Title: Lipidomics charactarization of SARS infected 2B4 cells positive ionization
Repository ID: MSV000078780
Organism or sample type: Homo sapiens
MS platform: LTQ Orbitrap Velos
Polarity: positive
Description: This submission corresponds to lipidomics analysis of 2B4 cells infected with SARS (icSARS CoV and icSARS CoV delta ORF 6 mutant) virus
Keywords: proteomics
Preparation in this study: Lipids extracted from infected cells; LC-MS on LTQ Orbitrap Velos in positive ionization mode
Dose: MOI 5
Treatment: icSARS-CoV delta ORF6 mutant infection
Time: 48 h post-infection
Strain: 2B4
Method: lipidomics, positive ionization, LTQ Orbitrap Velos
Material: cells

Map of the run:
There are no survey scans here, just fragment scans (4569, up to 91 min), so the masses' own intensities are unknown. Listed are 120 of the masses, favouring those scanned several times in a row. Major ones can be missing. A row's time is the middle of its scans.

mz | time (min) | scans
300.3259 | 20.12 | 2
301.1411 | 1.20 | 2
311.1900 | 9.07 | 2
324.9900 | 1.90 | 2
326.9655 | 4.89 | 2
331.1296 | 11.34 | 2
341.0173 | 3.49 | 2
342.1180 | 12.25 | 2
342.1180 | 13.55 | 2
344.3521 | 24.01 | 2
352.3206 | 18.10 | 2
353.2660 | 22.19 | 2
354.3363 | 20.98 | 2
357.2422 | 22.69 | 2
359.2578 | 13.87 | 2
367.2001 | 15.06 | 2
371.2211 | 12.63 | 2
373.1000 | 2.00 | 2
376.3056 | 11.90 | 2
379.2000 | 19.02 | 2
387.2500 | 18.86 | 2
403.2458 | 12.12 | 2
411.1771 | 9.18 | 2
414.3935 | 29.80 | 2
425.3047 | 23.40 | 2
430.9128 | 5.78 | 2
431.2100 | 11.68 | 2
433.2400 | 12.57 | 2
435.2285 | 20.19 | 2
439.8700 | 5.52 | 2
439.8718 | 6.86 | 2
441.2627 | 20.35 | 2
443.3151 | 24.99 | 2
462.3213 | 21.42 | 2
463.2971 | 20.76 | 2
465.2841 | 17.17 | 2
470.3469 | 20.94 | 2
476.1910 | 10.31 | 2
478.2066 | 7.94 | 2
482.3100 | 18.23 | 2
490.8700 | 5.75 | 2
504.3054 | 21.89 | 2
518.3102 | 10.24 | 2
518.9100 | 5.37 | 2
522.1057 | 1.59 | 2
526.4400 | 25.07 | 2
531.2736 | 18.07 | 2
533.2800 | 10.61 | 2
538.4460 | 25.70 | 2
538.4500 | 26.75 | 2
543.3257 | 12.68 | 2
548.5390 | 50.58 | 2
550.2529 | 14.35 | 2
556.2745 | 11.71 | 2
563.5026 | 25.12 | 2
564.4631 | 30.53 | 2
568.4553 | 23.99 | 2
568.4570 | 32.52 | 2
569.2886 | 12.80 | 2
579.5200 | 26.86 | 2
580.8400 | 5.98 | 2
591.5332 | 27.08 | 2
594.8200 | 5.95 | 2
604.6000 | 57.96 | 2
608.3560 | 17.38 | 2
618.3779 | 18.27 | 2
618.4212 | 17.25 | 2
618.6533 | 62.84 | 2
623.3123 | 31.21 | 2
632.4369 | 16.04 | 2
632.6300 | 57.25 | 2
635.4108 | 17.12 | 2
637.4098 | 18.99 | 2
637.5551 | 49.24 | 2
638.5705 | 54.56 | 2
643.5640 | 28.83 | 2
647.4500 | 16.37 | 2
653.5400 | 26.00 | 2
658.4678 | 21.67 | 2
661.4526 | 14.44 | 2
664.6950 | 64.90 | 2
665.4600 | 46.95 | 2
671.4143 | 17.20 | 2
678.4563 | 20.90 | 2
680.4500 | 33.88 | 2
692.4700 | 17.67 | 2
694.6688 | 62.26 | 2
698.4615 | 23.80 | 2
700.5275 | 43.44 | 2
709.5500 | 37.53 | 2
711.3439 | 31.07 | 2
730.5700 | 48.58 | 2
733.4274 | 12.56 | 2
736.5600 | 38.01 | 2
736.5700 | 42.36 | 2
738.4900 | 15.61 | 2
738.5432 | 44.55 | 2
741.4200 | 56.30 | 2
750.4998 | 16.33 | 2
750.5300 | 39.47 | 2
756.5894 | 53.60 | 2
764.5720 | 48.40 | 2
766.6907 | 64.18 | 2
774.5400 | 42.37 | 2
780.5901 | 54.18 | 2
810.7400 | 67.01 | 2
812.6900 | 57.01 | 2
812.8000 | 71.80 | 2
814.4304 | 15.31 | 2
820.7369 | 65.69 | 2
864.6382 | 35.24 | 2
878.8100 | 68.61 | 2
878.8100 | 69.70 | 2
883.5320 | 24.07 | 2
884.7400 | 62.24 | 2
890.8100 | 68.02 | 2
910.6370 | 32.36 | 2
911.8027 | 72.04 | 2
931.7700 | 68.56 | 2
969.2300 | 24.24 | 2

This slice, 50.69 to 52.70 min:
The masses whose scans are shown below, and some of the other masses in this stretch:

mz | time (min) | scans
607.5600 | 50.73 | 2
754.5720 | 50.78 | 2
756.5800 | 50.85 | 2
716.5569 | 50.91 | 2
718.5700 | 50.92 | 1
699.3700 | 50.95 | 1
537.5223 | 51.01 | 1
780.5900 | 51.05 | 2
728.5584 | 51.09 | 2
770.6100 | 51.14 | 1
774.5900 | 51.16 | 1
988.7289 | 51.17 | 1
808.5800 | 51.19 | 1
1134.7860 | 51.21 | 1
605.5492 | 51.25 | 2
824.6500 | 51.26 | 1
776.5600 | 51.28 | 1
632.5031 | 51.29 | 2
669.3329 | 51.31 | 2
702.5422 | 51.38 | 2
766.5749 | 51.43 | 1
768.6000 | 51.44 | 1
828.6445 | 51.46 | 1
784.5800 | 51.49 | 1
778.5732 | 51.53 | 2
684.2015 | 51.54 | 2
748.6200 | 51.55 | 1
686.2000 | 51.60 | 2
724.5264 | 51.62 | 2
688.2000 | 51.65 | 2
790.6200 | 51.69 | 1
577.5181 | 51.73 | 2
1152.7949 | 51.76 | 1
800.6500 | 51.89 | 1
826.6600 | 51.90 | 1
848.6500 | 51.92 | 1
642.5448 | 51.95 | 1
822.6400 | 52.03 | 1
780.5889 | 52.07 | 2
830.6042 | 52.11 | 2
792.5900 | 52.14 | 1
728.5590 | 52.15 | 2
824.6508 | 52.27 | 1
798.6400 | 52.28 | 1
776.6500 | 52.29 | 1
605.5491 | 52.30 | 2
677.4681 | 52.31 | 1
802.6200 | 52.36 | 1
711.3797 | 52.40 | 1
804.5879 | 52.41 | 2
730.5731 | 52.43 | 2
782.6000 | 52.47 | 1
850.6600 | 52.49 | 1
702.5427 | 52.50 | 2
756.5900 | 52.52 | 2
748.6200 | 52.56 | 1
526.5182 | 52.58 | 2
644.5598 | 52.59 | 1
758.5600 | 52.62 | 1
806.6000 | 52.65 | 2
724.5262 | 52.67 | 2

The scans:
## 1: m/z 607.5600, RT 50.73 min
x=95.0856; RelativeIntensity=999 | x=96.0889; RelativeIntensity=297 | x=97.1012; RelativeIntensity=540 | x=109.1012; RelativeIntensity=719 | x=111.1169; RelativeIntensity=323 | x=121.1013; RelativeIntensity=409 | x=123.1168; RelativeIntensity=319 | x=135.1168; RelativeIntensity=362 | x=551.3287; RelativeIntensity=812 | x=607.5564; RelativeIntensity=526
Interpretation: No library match. No confident formula. Fragments with one fitting formula: 135.1168 C10H15+, 123.1168 C9H15+, 121.1013 C9H13+, 111.1169 C8H15+, 109.1012 C8H13+, 97.1012 C7H13+, 95.0856 C7H11+.

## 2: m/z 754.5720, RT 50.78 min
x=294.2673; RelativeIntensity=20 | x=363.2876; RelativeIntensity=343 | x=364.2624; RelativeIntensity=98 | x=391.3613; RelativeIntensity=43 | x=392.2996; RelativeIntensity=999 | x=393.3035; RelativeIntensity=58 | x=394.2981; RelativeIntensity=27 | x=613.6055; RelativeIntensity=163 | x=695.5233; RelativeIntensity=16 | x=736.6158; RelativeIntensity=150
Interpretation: Best ion formula, uncertain: C43H81NO7P+.

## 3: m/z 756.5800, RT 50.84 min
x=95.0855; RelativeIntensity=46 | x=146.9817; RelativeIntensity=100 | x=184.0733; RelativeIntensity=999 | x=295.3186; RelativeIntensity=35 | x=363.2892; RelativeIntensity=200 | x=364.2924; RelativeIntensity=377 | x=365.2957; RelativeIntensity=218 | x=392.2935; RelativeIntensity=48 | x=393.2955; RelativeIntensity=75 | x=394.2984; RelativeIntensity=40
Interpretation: Best ion formula, uncertain: C43H81NO7P+. What was isolated is the M+2 isotope of that ion.

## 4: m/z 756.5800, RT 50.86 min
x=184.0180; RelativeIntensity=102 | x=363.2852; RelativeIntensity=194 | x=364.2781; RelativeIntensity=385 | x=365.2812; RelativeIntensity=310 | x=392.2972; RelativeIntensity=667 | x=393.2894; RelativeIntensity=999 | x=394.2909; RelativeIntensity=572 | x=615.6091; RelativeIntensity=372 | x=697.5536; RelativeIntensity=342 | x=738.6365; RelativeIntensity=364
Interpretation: Best ion formula, uncertain: C43H81NO7P+. What was isolated is the M+2 isotope of that ion.

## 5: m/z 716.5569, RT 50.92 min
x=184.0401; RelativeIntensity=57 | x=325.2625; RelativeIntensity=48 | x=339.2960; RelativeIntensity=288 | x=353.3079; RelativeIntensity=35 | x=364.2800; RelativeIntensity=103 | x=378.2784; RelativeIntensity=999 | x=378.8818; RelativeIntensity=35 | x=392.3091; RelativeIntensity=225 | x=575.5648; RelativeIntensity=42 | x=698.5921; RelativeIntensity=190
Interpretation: Likely formula C40H78NO7P ([M+H]+, ion C40H79NO7P+). Likely class: Glycerophospholipids. A better scan would help confirm this.
Peak assignments:
- 184.0401 = C11H6NO2+

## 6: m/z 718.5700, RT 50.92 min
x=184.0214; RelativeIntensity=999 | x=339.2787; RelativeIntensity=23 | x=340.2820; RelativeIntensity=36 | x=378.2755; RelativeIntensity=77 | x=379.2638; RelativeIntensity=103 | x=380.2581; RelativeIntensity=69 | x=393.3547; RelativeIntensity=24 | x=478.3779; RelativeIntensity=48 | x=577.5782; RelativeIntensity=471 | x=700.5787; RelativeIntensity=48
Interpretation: Best ion formula, uncertain: C40H81NO7P+. A better scan would help confirm this. Much of the strong signal is not assigned to this ion.

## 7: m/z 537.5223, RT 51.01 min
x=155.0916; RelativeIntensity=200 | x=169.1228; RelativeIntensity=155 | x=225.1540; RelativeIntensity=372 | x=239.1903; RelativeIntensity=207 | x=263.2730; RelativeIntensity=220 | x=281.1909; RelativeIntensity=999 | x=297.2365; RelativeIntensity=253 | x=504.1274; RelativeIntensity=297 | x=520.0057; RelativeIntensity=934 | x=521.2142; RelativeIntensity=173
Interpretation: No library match. No confident formula. Fragments with one fitting formula: 169.1228 C10H17O2+.

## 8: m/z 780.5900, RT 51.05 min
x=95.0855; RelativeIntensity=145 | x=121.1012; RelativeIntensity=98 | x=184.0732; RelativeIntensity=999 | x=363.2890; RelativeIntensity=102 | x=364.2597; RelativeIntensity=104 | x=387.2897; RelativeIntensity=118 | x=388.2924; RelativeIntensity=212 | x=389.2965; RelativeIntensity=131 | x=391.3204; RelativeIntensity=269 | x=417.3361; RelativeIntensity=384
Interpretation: Best ion formula, uncertain: C45H83NO7P+. A better scan would help confirm this.
Peak assignments:
- 95.0855 = C7H11+
- 121.1012 = C9H13+
- 184.0732 = C5H15NO4P+
- 363.2890 = C23H39O3+
- 364.2597 = C18H39NO4P+
- 387.2897 = C25H39O3+
- 391.3204 = C25H43O3+
- 417.3361 = C27H45O3+

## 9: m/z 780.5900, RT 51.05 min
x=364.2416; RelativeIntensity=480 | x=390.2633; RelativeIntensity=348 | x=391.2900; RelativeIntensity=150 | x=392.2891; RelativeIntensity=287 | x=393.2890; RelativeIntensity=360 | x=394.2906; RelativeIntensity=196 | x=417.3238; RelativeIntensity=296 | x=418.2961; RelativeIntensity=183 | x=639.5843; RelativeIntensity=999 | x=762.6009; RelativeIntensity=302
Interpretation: Best ion formula, uncertain: C45H83NO7P+.
Peak assignments:
- 390.2633 = C23H36NO4+
- 393.2890 = C23H39NO4+•
- 417.3238 = C26H43NO3+•
- 418.2961 = C25H40NO4+
- 639.5843 = C40H80O3P+ (C5H3NO4 lost)

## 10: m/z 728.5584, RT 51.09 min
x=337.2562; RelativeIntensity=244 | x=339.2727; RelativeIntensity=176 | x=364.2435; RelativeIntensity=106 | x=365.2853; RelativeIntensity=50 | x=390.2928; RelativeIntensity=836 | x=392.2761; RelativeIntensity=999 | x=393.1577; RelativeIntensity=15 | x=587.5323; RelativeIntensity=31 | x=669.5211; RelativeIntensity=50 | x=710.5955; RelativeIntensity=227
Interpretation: Best ion formula, uncertain: C41H79NO7P+. A better scan would help confirm this.

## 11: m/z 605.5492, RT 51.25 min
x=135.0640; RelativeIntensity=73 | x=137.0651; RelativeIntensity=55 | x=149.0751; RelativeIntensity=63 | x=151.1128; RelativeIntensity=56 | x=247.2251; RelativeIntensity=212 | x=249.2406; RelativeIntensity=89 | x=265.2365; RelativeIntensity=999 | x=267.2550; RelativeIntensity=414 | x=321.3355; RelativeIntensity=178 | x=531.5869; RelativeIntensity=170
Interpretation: The ion is C39H73O4+. A better scan would help confirm this. Much of the strong signal is not assigned to this ion.

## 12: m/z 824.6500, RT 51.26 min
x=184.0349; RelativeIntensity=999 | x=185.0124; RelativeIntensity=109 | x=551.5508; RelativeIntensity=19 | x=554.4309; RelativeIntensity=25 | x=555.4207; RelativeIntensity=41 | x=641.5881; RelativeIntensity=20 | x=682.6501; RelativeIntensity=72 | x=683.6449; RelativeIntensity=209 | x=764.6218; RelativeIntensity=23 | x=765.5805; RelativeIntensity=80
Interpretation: Best ion formula, uncertain: C48H91NO7P+. A better scan would help confirm this.

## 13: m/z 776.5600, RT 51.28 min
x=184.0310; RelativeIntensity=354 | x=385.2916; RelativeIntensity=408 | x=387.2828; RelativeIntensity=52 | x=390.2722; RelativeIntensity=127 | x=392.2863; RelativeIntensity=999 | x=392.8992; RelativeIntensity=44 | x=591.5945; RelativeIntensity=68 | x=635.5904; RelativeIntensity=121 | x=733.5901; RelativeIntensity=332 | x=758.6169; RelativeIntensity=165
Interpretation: Best ion formula, uncertain: C45H79NO7P+. A better scan would help confirm this.

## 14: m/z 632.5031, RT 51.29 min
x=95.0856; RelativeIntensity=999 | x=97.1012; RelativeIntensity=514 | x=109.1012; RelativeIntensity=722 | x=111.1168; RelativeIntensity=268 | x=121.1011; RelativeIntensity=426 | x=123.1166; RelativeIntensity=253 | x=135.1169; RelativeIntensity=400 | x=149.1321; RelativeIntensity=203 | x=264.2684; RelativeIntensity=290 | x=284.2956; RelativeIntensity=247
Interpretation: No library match. Ranked ion formulas (unconfirmed): C42H66NO3+ 0.57. Assuming C42H66NO3+: peaks explained: 284.2956 C18H38NO+, 264.2684 C18H34N+, 149.1321 C11H17+, 135.1169 C10H15+, 123.1166 C9H15+, 121.1011 C9H13+, 111.1168 C8H15+, 109.1012 C8H13+, 97.1012 C7H13+, 95.0856 C7H11+.

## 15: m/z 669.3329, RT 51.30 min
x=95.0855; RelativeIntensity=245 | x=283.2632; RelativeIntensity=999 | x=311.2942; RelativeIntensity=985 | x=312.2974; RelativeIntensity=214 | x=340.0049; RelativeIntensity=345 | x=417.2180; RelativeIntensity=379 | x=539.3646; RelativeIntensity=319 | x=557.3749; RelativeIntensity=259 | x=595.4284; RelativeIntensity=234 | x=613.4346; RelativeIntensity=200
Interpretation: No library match. No confident formula. Fragments with one fitting formula: 95.0855 C7H11+.

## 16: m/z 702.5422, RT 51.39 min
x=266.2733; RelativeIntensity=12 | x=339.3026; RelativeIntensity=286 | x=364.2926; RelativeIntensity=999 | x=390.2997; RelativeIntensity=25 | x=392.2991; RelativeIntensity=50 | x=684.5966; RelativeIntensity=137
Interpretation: Best ion formula, uncertain: C39H77NO7P+. A better scan would help confirm this. Much of the strong signal is not assigned to this ion.

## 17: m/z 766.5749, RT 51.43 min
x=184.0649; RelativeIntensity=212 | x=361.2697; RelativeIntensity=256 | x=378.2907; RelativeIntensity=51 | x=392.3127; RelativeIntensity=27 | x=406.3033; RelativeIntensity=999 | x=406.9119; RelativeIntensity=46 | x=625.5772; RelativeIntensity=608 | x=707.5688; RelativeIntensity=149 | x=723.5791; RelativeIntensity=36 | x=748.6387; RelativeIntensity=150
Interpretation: Best ion formula, uncertain: C44H81NO7P+.

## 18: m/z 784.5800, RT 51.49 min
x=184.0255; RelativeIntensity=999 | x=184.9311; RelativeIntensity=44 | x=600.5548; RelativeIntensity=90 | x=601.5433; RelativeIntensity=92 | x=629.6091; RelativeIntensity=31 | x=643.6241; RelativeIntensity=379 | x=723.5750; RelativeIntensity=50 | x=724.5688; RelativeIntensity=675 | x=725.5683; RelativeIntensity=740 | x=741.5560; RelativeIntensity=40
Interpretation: Best ion formula, uncertain: C44H83NO8P+. A better scan would help confirm this.

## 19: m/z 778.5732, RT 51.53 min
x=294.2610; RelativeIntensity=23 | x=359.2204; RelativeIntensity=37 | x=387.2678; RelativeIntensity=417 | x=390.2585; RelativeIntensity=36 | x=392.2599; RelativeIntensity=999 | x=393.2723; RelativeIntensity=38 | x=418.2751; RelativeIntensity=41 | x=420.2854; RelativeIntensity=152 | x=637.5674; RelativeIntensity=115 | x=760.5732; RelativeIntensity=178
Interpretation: Best ion formula, uncertain: C45H81NO7P+. Likely class: Glycerophospholipids. A better scan would help confirm this.
Peak assignments:
- 387.2678 = C28H35O+
- 392.2599 = C26H34NO2+
- 418.2751 = C28H36NO2+
- 420.2854 = C21H43NO5P+
- 637.5674 = C40H78O3P+ (C5H3NO4 lost)

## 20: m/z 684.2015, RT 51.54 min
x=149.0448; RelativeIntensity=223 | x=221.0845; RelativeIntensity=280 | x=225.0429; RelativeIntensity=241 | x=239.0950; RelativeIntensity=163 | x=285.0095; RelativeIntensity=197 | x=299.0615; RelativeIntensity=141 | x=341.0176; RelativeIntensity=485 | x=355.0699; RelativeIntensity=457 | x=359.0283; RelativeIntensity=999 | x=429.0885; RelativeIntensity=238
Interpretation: Likely siloxane background ion.

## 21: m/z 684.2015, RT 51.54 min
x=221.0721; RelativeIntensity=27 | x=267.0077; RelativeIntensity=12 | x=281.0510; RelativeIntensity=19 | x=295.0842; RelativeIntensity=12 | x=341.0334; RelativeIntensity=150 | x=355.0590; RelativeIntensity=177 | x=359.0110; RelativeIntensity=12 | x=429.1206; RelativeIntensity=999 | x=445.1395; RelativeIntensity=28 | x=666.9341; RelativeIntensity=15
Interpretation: Likely siloxane background ion. A better scan would help confirm this.

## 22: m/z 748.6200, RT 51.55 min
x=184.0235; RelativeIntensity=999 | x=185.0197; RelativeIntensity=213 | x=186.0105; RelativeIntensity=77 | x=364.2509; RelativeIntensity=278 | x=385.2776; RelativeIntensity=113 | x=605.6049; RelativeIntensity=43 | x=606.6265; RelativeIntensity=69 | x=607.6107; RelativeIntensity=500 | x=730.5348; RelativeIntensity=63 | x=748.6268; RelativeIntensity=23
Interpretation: The ion is C42H87NO7P+. A better scan would help confirm this.

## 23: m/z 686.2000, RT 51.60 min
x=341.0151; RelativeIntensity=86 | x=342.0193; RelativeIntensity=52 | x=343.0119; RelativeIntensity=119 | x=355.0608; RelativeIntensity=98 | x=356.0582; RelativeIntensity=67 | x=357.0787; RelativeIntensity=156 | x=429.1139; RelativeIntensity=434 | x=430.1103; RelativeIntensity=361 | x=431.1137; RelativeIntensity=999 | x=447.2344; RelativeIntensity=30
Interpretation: Likely siloxane background ion. A better scan would help confirm this.

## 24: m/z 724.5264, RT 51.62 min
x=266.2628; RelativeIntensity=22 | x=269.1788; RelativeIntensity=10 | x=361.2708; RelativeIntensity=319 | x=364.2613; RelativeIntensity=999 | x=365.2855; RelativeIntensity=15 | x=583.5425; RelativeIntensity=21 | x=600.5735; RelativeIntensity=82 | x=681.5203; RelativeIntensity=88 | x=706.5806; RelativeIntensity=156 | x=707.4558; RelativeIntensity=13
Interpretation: Best ion formula, uncertain: C41H75NO7P+.
Peak assignments:
- 364.2613 = C18H39NO4P+
- 600.5735 = C40H74NO2+ (CHO5P lost)
- 681.5203 = C40H74O6P+ (HNCO lost)

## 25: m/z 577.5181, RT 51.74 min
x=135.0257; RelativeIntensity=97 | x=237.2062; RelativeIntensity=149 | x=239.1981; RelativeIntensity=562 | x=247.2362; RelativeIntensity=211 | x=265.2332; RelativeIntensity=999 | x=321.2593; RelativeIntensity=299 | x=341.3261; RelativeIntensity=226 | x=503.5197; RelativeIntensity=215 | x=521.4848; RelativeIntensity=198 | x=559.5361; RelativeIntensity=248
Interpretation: The ion is C37H69O4+. A better scan would help confirm this. Much of the strong signal is not assigned to this ion.

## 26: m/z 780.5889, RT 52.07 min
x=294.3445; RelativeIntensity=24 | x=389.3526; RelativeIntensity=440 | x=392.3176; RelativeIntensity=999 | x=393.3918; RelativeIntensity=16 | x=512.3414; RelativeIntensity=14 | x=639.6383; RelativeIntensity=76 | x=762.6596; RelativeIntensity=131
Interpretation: A weak lead: PE O-40:5, C45H82NO7P, [M+H]+.
Peak assignments:
- 392.3176 = C24H42NO3+

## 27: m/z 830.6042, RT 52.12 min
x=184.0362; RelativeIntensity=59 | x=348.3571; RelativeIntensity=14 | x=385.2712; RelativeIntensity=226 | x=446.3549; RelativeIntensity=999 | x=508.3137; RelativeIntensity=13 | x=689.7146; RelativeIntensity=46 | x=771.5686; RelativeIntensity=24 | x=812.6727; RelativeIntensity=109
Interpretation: Best ion formula, uncertain: C49H85NO7P+. A better scan would help confirm this.
Peak assignments:
- 184.0362 = C4H11NO5P+
- 385.2712 = C18H42O6P+

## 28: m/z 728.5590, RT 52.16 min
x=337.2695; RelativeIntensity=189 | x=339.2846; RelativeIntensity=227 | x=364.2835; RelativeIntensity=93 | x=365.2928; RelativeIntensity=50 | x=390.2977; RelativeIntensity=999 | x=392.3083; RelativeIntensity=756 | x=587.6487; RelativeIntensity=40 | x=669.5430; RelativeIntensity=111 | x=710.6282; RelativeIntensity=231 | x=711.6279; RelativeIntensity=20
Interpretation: Best ion formula, uncertain: C41H79NO7P+. A better scan would help confirm this.

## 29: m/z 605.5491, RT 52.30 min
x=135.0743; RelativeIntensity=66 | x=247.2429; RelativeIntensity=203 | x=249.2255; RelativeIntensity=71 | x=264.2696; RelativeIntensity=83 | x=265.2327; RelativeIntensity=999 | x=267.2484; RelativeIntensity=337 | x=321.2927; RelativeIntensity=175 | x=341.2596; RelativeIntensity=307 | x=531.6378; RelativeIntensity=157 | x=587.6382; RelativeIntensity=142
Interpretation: Best ion formula, uncertain: C39H73O4+. Much of the strong signal is not assigned to this ion.

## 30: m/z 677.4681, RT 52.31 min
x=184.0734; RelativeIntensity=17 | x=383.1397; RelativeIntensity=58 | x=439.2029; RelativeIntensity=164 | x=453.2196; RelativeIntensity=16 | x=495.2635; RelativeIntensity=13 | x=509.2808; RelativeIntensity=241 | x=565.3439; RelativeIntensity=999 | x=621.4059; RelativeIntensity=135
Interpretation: Best ion formula, uncertain: C43H66O4P+.
Peak assignments:
- 383.1397 = C22H24O4P+
- 439.2029 = C26H32O4P+
- 509.2808 = C31H42O4P+ (C12H24 lost)
- 565.3439 = C35H50O4P+ (C8H16 lost)
- 621.4059 = C39H58O4P+ (C4H8 lost)

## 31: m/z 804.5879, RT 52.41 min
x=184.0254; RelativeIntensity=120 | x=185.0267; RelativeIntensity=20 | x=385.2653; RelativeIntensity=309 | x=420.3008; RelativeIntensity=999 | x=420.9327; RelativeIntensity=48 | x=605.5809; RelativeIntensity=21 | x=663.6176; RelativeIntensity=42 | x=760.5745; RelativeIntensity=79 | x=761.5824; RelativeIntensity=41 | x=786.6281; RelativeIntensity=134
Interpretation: The ion is C47H83NO7P+. A better scan would help confirm this.
Peak assignments:
- 761.5824 = C46H82O6P+ (HNCO lost)

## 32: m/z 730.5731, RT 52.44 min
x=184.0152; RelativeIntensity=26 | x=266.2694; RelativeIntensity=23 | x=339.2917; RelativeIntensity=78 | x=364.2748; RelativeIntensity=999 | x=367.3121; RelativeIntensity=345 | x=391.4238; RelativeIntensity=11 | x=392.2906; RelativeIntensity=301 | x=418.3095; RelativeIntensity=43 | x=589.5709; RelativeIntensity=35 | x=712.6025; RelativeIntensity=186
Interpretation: Best ion formula, uncertain: C41H81NO7P+. A better scan would help confirm this.
Peak assignments:
- 392.2906 = C20H43NO4P+
- 418.3095 = C22H45NO4P+

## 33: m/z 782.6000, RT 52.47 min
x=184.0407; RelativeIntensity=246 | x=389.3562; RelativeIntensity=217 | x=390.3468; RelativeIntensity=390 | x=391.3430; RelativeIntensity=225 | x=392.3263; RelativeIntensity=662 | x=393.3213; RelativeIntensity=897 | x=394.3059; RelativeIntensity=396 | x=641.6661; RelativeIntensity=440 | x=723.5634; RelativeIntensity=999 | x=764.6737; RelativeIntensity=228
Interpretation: Best ion formula, uncertain: C45H85NO7P+. A better scan would help confirm this.

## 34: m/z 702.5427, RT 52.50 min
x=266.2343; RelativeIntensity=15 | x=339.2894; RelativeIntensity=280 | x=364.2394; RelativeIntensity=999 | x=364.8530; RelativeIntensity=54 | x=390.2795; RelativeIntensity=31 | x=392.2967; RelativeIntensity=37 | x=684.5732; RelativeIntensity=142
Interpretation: Likely formula C39H76NO7P ([M+H]+, ion C39H77NO7P+). Likely class: Glycerophospholipids. A better scan would help confirm this.
Peak assignments:
- 339.2894 = C21H39O3+

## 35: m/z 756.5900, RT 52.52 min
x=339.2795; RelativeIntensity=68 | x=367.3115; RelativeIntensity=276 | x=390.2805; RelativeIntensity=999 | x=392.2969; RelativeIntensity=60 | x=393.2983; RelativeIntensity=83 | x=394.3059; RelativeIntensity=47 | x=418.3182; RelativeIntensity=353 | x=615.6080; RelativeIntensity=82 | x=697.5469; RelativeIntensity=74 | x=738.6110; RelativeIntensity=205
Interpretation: Best ion formula, uncertain: C43H83NO7P+. A better scan would help confirm this.
Peak assignments:
- 390.2805 = C27H36NO+
- 393.2983 = C24H41O4+
- 615.6080 = C42H79O2+ (CH4NO5P lost)

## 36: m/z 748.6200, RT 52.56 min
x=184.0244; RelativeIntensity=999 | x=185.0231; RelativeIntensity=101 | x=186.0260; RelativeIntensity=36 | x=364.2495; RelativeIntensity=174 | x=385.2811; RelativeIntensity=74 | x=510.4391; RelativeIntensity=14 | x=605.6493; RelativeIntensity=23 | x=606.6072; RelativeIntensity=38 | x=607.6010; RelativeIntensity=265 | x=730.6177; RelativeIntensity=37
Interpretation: Best ion formula, uncertain: C42H87NO7P+. A better scan would help confirm this.

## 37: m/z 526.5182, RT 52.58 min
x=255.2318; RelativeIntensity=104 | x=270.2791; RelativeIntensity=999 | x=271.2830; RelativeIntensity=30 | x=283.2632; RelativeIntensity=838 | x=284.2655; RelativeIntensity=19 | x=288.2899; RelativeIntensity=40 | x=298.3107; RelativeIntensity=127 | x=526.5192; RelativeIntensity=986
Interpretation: The ion is C33H68NO3+. A better scan would help confirm this.
Peak assignments:
- 255.2318 = C16H31O2+
- 270.2791 = C17H36NO+
- 283.2632 = C18H35O2+
- 288.2899 = C17H38NO2+
- 298.3107 = C19H40NO+
- 526.5192 = precursor

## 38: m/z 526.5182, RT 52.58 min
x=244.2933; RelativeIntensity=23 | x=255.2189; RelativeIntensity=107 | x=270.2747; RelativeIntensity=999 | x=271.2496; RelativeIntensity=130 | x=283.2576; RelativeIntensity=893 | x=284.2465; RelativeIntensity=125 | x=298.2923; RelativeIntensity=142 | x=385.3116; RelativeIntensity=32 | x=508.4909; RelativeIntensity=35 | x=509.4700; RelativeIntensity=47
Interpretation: The ion is C33H68NO3+. A better scan would help confirm this. Much of the strong signal is not assigned to this ion.

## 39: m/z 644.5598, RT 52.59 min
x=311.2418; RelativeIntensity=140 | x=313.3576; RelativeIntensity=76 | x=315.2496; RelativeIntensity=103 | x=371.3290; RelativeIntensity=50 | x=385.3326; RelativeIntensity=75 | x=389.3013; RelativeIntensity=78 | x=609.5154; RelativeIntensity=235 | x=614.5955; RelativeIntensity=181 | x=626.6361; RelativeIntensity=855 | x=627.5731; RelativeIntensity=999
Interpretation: Best ion formula, uncertain: C41H74NO4+. A better scan would help confirm this. Much of the strong signal is not assigned to this ion.

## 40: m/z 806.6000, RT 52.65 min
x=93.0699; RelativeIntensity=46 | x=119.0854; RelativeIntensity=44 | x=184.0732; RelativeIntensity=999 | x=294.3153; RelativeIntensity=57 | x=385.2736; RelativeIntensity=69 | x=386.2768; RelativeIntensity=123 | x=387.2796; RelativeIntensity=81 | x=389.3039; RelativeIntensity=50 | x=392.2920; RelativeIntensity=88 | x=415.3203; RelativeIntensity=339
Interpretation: Best ion formula, uncertain: C47H85NO7P+.
Peak assignments:
- 93.0699 = C7H9+
- 119.0854 = C9H11+
- 184.0732 = C5H15NO4P+
- 294.3153 = C20H40N+
- 385.2736 = C25H37O3+
- 389.3039 = C25H41O3+
- 392.2920 = C20H43NO4P+
- 415.3203 = C27H43O3+

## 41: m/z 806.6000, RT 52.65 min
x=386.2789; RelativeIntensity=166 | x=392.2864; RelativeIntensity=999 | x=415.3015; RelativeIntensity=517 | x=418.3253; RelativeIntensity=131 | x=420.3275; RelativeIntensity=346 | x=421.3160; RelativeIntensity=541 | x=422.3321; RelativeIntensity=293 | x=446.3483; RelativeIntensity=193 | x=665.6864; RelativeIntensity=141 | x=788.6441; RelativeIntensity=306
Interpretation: Best ion formula, uncertain: C47H85NO7P+. A better scan would help confirm this.

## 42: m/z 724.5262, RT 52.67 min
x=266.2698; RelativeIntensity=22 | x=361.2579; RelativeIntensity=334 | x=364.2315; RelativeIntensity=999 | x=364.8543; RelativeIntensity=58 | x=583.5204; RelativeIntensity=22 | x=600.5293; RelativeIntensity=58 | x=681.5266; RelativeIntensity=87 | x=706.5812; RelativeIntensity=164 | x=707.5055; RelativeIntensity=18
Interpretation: Best ion formula, uncertain: C41H75NO7P+. A better scan would help confirm this.

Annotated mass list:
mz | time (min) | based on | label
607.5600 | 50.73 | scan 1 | not assigned
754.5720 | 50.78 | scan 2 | tentatively C43H81NO7P+
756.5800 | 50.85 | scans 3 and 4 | perhaps an isotope peak of C43H81NO7P+
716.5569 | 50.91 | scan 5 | probably C40H78NO7P [M+H]+
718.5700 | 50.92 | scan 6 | tentatively C40H81NO7P+ (the spectrum may be mixed)
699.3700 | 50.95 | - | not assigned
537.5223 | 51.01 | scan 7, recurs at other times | not assigned (perhaps background, or a peak's tail)
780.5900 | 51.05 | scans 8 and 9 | tentatively C45H83NO7P+
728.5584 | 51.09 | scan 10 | tentatively C41H79NO7P+
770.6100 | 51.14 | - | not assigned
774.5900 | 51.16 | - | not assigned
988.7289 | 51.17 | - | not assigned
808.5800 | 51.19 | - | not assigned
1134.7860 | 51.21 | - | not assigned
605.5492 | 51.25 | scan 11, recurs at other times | probably C39H73O4+ (the spectrum may be mixed) (perhaps background, or a peak's tail)
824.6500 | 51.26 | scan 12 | tentatively C48H91NO7P+
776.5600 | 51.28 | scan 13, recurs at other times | tentatively C45H79NO7P+ (perhaps background, or a peak's tail)
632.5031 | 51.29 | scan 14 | not assigned
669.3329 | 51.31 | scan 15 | not assigned
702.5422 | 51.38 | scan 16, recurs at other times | tentatively C39H77NO7P+ (the spectrum may be mixed) (perhaps background, or a peak's tail)
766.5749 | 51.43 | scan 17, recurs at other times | tentatively C44H81NO7P+ (perhaps background, or a peak's tail)
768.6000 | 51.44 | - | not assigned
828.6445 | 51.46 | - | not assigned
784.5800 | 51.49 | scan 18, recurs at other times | tentatively C44H83NO8P+ (perhaps background, or a peak's tail)
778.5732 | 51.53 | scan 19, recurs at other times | tentatively C45H81NO7P+ (perhaps background, or a peak's tail)
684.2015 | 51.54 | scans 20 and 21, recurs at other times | probably a siloxane background ion (perhaps background, or a peak's tail)
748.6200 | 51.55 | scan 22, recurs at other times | probably C42H87NO7P+ (perhaps background, or a peak's tail)
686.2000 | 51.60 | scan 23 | probably a siloxane background ion
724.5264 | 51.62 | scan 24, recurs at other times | tentatively C41H75NO7P+ (perhaps background, or a peak's tail)
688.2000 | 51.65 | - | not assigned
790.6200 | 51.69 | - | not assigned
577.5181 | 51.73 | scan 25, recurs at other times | probably C37H69O4+ (the spectrum may be mixed) (perhaps background, or a peak's tail)
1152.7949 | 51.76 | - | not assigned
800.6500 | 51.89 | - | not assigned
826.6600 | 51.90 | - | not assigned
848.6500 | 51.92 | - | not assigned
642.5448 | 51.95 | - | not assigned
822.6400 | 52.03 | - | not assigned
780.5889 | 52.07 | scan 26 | tentatively PE O-40:5, C45H82NO7P [M+H]+
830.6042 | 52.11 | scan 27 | tentatively C49H85NO7P+
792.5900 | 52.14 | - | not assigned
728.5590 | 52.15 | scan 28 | tentatively C41H79NO7P+
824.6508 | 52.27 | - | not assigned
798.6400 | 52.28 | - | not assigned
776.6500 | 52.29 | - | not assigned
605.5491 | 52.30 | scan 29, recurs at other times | tentatively C39H73O4+ (the spectrum may be mixed) (perhaps background, or a peak's tail)
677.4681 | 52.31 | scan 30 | tentatively C43H66O4P+
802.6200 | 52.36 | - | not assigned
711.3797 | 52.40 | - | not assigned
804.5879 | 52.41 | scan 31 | probably C47H83NO7P+
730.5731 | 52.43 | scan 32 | tentatively C41H81NO7P+
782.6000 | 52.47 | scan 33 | tentatively C45H85NO7P+
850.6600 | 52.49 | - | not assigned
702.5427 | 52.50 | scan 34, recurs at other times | probably C39H76NO7P [M+H]+ (perhaps background, or a peak's tail)
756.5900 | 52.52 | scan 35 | tentatively C43H83NO7P+
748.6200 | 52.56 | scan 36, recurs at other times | tentatively C42H87NO7P+ (perhaps background, or a peak's tail)
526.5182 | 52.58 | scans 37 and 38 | probably C33H68NO3+
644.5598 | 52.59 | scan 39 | tentatively C41H74NO4+ (the spectrum may be mixed)
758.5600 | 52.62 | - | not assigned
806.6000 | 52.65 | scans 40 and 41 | tentatively C47H85NO7P+
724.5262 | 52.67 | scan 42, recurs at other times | tentatively C41H75NO7P+ (perhaps background, or a peak's tail)